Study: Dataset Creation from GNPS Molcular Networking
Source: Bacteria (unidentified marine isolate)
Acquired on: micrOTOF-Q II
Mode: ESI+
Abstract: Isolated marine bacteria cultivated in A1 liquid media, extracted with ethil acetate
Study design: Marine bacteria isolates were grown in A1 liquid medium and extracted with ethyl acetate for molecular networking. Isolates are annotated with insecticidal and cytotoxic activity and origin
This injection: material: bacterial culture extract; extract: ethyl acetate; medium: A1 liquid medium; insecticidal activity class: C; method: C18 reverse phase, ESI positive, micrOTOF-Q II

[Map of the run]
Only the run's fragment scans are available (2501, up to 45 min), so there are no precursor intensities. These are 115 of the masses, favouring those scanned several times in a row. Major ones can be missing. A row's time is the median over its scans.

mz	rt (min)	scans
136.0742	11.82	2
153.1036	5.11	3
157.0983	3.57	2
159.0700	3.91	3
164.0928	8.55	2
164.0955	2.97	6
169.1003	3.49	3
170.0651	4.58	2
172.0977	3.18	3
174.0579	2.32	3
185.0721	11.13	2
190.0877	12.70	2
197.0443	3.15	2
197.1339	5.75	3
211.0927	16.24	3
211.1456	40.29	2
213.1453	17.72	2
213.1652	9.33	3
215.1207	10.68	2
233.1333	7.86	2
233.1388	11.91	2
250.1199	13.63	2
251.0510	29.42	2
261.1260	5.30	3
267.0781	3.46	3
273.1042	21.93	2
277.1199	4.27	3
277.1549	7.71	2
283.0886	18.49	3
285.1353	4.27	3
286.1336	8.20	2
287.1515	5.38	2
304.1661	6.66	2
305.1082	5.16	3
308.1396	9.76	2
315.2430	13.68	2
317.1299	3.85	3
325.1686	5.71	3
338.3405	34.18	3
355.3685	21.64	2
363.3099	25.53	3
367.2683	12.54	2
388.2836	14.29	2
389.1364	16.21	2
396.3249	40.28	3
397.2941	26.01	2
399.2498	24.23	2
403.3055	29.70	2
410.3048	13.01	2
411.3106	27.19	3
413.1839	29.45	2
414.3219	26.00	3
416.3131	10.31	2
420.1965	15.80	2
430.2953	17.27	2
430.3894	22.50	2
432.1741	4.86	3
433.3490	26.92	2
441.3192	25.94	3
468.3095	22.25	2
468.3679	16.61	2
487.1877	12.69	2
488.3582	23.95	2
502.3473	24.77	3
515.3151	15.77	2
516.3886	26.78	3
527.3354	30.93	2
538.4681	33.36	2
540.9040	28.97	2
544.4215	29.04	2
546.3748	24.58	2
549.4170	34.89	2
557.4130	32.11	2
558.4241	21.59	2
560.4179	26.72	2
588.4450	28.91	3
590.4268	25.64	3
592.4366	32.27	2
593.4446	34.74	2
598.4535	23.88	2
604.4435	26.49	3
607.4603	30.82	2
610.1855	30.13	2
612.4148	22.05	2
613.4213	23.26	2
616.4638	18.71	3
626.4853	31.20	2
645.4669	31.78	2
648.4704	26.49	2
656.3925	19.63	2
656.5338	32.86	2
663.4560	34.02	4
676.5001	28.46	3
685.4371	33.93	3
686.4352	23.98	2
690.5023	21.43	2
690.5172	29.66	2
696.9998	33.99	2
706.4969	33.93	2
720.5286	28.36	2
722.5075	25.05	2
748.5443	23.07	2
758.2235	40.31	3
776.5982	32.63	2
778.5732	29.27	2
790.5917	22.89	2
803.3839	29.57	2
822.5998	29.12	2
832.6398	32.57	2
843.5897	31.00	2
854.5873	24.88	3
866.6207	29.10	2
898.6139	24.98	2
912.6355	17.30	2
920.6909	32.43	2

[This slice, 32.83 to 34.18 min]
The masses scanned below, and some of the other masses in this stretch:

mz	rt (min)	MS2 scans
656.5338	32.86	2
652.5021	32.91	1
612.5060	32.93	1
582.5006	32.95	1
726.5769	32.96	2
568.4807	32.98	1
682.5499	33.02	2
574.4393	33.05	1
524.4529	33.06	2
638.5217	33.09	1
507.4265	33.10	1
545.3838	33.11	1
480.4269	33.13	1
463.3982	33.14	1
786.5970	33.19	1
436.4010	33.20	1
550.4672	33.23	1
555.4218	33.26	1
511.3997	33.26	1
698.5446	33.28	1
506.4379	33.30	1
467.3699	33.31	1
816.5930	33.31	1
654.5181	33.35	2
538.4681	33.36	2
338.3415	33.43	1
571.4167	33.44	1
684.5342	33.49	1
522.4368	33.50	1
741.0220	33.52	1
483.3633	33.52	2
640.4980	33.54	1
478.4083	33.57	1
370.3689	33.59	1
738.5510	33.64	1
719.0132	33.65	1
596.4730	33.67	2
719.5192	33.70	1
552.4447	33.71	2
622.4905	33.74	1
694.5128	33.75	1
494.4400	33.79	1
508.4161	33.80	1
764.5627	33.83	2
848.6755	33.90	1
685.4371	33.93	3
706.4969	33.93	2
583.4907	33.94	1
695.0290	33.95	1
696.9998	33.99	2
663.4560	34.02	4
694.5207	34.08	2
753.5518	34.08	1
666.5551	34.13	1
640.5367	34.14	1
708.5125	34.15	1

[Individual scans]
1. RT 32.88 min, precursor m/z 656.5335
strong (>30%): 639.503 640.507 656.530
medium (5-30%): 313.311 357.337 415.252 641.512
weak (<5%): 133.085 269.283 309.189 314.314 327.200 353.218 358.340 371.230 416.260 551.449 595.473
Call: Tentatively CCCCCCCCCCCCCCCCOCCOCCOCCOCCOCCOCCOCCOCCOCCO or a related isomer (C34H70O10, [M+NH4]+). Likely class: Organooxygen compounds.
Peak formulas, by exact mass:
- 313.311 C20H41O2+
- 415.252 C18H39O10+
- 639.503 C34H71O10+ loss of NH3
- 656.530 precursor

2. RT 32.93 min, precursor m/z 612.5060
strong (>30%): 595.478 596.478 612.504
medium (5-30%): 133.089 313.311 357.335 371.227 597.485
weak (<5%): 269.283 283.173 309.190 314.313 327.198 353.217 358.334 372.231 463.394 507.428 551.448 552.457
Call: Tentatively CCCCCCCCCCCCCCCCOCCOCCOCCOCCOCCOCCOCCOCCO or a related isomer (C32H66O9, [M+NH4]+). Likely class: Organooxygen compounds.
Peak formulas, by exact mass:
- 313.311 C20H41O2+
- 371.227 C16H35O9+
- 551.448 C30H63O8+ loss of C2H7NO
- 595.478 C32H67O9+ loss of NH3
- 612.504 precursor

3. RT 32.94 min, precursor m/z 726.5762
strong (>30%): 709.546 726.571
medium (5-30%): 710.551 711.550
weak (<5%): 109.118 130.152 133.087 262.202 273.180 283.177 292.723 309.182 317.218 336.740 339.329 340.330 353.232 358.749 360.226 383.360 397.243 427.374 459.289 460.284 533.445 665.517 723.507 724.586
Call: Likely formula C38H76O11 ([M+NH4]+, ion C38H80NO11+). A better scan would help confirm this.
Candidates for C38H76O11 [M+NH4]+, with the chance of each:
- CCCCCCCCC=CCCCCCCCCOCCOCCOCCOCCOCCOCCOCCOCCOCCOCCO (0.38)
- none of these (0.62)
Peak formulas, by exact mass:
- 262.202 C13H28NO4+
- 309.182 C21H25O2+
- 353.232 C20H33O5+
- 397.243 C18H37O9+
- 665.517 C36H73O10+ loss of C2H7NO
- 709.546 C38H77O11+ loss of NH3
- 726.571 precursor

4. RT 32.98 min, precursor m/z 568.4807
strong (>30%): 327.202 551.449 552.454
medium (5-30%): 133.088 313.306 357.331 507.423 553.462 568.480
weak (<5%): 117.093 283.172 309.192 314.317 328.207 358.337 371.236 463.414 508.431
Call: Tentatively CCCCCCCCCCCCCCCCOCCOCCOCCOCCOCCOCCOCCO or a related isomer (C30H62O8, [M+NH4]+). Likely class: Organooxygen compounds.
Peak formulas, by exact mass:
- 327.202 C14H31O8+
- 507.423 C28H59O7+ loss of C2H7NO
- 551.449 C30H63O8+ loss of NH3
- 568.480 precursor

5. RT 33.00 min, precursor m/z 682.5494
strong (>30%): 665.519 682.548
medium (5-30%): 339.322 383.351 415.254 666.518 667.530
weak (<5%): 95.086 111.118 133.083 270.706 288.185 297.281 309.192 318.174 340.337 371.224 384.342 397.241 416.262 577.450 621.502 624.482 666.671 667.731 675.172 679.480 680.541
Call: Tentative composition C36H76NO10+.
Peak formulas, by exact mass:
- 95.086 C7H11+
- 309.192 C14H29O7+
- 339.322 C22H43O2+
- 415.254 C18H39O10+
- 665.519 C36H73O10+ loss of NH3
- 666.518 C35H72NO10+ loss of CH4

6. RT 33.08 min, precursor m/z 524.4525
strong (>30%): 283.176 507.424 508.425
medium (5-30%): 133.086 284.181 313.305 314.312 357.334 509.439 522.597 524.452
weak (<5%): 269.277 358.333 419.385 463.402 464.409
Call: Tentatively CCCCCCCCCCCCCCCCOCCOCCOCCOCCOCCOCCO or a related isomer (C28H58O7, [M+NH4]+). Likely class: Organooxygen compounds.
Peak formulas, by exact mass:
- 463.402 C26H55O6+ loss of C2H7NO
- 507.424 C28H59O7+ loss of NH3
- 524.452 precursor

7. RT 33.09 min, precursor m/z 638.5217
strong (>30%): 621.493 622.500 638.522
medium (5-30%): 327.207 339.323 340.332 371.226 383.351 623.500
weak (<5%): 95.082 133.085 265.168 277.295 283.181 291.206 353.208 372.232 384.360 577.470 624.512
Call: Likely formula C34H68O9 ([M+NH4]+, ion C34H72NO9+).
Candidates for C34H68O9 [M+NH4]+, with the chance of each:
- CCCCCCCCC=CCCCCCCCCOCCOCCOCCOCCOCCOCCOCCOCCO (0.40)
- none of these (0.60)
Peak formulas, by exact mass:
- 339.323 C22H43O2+
- 371.226 C16H35O9+
- 621.493 C34H69O9+ loss of NH3
- 638.522 precursor

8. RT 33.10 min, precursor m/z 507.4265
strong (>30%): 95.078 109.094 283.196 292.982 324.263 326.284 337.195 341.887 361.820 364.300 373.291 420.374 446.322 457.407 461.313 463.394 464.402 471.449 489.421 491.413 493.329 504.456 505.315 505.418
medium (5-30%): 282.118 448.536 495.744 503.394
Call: Elutes with scan 6, and together they fit one molecule, C28H58O7, as [M+NH4]+ there and [M+H]+ here. The ion is then C28H59O7+.

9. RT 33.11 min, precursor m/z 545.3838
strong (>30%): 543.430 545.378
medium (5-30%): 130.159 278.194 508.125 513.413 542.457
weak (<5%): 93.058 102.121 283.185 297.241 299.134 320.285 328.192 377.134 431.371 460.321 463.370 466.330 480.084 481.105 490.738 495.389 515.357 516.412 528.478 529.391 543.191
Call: Elutes with scan 6, and together they fit one molecule, C28H58O7, as [M+NH4]+ there and [M+K]+ here. So this ion is probably C28H58KO7+.

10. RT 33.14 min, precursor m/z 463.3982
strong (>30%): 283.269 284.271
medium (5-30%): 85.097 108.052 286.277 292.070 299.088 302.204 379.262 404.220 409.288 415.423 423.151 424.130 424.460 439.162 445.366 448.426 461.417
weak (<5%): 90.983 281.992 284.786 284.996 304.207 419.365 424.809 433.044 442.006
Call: Ion formula C26H55O6+; adduct and structure open. Another ion of the same compound would help confirm this. Much of the strong signal is not assigned to this ion.

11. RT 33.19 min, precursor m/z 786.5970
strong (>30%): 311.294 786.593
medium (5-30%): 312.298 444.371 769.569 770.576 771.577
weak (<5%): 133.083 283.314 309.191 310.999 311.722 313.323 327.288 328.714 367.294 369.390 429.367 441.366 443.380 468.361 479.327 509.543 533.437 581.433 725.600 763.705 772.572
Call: Likely formula C40H80O13 ([M+NH4]+, ion C40H84NO13+).
Candidates for C40H80O13 [M+NH4]+, with the chance of each:
- CCCCCCCCCCCCCCCCCC(=O)OCCOCCOCCOCCOCCOCCOCCOCCOCCOCCOCCO (0.46)
- none of these (0.54)
Peak formulas, by exact mass:
- 311.294 C20H39O2+
- 769.569 C40H81O13+ loss of NH3
- 772.572 C39H82NO13+ loss of CH2
- 786.593 precursor

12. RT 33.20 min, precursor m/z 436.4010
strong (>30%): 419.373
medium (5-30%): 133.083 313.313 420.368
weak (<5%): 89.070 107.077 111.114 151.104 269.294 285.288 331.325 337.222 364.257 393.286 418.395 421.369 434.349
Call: Losses from the precursor: NH3 to 419.373.

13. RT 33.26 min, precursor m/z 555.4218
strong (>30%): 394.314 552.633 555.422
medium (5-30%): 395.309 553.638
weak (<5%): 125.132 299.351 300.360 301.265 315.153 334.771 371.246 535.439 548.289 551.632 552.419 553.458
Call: Tentative composition C30H60NaO7+. Another ion of the same compound would help confirm this. Much of the strong signal is not assigned to this ion.

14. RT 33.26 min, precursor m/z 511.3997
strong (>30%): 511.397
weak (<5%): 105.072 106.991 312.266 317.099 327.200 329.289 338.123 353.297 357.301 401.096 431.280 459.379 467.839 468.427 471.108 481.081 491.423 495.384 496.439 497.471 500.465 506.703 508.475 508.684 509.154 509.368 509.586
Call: Tentative composition C28H56NaO6+. Another ion of the same compound would help confirm this.

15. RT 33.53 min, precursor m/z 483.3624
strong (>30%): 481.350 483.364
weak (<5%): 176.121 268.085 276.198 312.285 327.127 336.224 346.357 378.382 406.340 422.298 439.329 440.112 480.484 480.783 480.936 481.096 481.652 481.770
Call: Tentative composition C26H52NaO6+. Another ion of the same compound would help confirm this.

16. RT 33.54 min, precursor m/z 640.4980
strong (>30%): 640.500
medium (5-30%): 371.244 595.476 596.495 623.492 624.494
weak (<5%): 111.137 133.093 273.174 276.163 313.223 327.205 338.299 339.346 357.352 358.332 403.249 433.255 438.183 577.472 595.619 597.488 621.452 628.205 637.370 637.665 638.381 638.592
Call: Losses from the precursor: HNCO to 597.488, CH3NO to 595.476. Formula candidates: C40H66NO5+ 0.10.

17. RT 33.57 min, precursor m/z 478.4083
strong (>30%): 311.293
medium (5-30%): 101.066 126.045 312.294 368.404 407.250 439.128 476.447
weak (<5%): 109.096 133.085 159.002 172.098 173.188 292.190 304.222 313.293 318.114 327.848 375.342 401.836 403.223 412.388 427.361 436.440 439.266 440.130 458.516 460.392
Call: Likely formula C26H52O6 ([M+NH4]+, ion C26H56NO6+). Much of the strong signal is not assigned to this ion.

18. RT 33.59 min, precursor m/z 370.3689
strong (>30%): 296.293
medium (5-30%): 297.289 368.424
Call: Tentative composition C23H48NO2+.
Peak formulas, by exact mass:
- 296.293 C19H38NO+ loss of C4H10O

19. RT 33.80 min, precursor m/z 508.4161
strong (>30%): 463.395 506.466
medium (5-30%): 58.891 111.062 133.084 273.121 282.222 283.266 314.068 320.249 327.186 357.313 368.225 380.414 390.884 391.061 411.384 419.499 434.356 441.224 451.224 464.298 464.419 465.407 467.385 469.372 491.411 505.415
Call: Losses from the precursor: HNCO to 465.407, CH3NO to 463.395.

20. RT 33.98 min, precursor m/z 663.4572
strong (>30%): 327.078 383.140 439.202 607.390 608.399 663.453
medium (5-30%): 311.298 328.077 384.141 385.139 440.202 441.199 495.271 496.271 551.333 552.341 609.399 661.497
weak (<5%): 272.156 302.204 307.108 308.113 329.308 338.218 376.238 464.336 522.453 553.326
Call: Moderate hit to Tris(2,4-di-tert-butylphenyl)phosphate, CC(C)(C)c1ccc(OP(=O)(Oc2ccc(C(C)(C)C)cc2C(C)(C)C)Oc2ccc(C(C)(C)C)cc2C(C)(C)C)c(C(C)(C)C)c1; C42H63O4P as [M+H]+. The formula is firmer than the structure. (Organic acids and derivatives > Organic phosphoric acids and derivatives).
Peak formulas, by exact mass:
- 383.140 C22H24O4P+
- 439.202 C26H32O4P+
- 607.390 C38H56O4P+ loss of C4H8
- 663.453 precursor

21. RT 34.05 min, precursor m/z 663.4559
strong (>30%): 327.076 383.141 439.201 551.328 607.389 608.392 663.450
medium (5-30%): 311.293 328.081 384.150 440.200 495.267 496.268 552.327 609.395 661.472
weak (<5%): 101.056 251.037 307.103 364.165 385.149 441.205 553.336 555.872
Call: C42H63O4P, [M+H]+: Tris(2,4-di-tert-butylphenyl)phosphate or an isomer (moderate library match). CC(C)(C)c1ccc(OP(=O)(Oc2ccc(C(C)(C)C)cc2C(C)(C)C)Oc2ccc(C(C)(C)C)cc2C(C)(C)C)c(C(C)(C)C)c1. Compound class: Organic phosphoric acids and derivatives.
Peak formulas, by exact mass:
- 383.141 C22H24O4P+
- 439.201 C26H32O4P+
- 495.267 C30H40O4P+
- 551.328 C34H48O4P+
- 553.336 C34H50O4P+
- 607.389 C38H56O4P+ loss of C4H8
- 663.450 precursor

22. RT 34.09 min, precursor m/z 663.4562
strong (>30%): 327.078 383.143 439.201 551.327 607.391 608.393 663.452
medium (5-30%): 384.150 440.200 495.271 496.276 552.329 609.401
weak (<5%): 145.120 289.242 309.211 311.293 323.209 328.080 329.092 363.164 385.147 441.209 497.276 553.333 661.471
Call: Tentative: Tris(2,4-di-tert-butylphenyl)phosphate (C42H63O4P, [M+H]+), CC(C)(C)c1ccc(OP(=O)(Oc2ccc(C(C)(C)C)cc2C(C)(C)C)Oc2ccc(C(C)(C)C)cc2C(C)(C)C)c(C(C)(C)C)c1, or a close isomer. Compound class: Organic phosphoric acids and derivatives.
Peak formulas, by exact mass:
- 383.143 C22H24O4P+
- 439.201 C26H32O4P+
- 551.327 C34H48O4P+
- 607.391 C38H56O4P+ loss of C4H8
- 609.401 C38H58O4P+ loss of C4H6
- 663.452 precursor

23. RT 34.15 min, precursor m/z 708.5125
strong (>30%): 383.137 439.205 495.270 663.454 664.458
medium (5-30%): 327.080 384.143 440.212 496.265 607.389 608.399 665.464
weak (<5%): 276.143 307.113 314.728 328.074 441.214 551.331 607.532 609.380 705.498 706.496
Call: Losses from the precursor: C2H7N to 663.454. Formula candidates: C37H75NO9P+ 0.08.

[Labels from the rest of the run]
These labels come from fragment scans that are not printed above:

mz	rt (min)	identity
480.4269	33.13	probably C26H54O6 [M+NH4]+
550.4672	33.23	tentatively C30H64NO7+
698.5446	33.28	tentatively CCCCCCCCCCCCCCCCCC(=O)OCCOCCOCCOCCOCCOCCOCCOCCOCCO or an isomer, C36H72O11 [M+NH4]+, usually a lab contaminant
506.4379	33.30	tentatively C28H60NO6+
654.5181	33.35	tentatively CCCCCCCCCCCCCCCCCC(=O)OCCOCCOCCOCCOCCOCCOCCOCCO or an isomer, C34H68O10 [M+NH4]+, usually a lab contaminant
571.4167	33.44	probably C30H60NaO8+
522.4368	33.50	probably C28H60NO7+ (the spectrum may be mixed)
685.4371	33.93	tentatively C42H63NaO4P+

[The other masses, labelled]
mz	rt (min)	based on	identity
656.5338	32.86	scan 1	tentatively CCCCCCCCCCCCCCCCOCCOCCOCCOCCOCCOCCOCCOCCOCCO or an isomer, C34H70O10 [M+NH4]+, usually a lab contaminant
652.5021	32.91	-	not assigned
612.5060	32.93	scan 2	tentatively CCCCCCCCCCCCCCCCOCCOCCOCCOCCOCCOCCOCCOCCO or an isomer, C32H66O9 [M+NH4]+, usually a lab contaminant
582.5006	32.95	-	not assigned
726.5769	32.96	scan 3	probably C38H76O11 [M+NH4]+
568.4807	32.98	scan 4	tentatively CCCCCCCCCCCCCCCCOCCOCCOCCOCCOCCOCCOCCO or an isomer, C30H62O8 [M+NH4]+, usually a lab contaminant
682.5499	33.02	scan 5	tentatively C36H76NO10+
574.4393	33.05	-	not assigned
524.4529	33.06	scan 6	tentatively CCCCCCCCCCCCCCCCOCCOCCOCCOCCOCCOCCO or an isomer, C28H58O7 [M+NH4]+, usually a lab contaminant
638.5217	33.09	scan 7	probably C34H68O9 [M+NH4]+
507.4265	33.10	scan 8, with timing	probably [M+H]+ of the molecule that gives 524.4529 (tentatively CCCCCCCCCCCCCCCCOCCOCCOCCOCCOCCOCCO or an isomer), usually a lab contaminant
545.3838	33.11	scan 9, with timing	probably [M+K]+ of the molecule that gives 524.4529 (tentatively CCCCCCCCCCCCCCCCOCCOCCOCCOCCOCCOCCO or an isomer), usually a lab contaminant
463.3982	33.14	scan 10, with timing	probably [M+H]+ of the molecule that gives 480.4269 (C26H54O6)
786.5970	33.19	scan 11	probably C40H80O13 [M+NH4]+
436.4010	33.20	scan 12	not assigned
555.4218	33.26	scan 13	tentatively C30H60NaO7+ (the spectrum may be mixed)
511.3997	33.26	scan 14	tentatively C28H56NaO6+
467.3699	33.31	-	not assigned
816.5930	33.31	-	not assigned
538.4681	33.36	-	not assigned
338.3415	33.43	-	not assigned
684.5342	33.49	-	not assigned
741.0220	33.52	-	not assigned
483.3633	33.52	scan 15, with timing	probably [M+Na]+ of the molecule that gives 478.4083 (C26H52O6)
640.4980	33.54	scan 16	not assigned
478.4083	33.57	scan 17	probably C26H52O6 [M+NH4]+ (the spectrum may be mixed)
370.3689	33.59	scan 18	tentatively C23H48NO2+
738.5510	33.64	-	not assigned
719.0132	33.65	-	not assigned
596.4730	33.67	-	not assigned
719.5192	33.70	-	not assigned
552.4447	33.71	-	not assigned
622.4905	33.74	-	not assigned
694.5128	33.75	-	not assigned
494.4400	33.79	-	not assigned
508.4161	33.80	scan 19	not assigned
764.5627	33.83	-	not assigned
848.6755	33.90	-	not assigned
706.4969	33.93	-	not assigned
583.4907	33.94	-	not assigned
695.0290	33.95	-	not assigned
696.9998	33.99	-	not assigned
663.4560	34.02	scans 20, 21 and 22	tentatively Tris(2,4-di-tert-butylphenyl)phosphate or an isomer, C42H63O4P [M+H]+, usually a lab contaminant
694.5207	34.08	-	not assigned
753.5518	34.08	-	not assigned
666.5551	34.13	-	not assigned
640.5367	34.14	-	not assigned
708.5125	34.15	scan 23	not assigned

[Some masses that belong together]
- At 33.06 min, 3 masses probably come from one molecule, tentatively CCCCCCCCCCCCCCCCOCCOCCOCCOCCOCCOCCO or an isomer (C28H58O7), usually a lab contaminant: 524.4529 [M+NH4]+, 507.4265 [M+H]+ and 545.3838 [M+K]+.
- At 33.13 min, 2 masses probably come from one molecule, C26H54O6: 480.4269 [M+NH4]+ and 463.3982 [M+H]+.
- At 33.57 min, 2 masses probably come from one molecule, C26H52O6: 478.4083 [M+NH4]+ and 483.3633 [M+Na]+.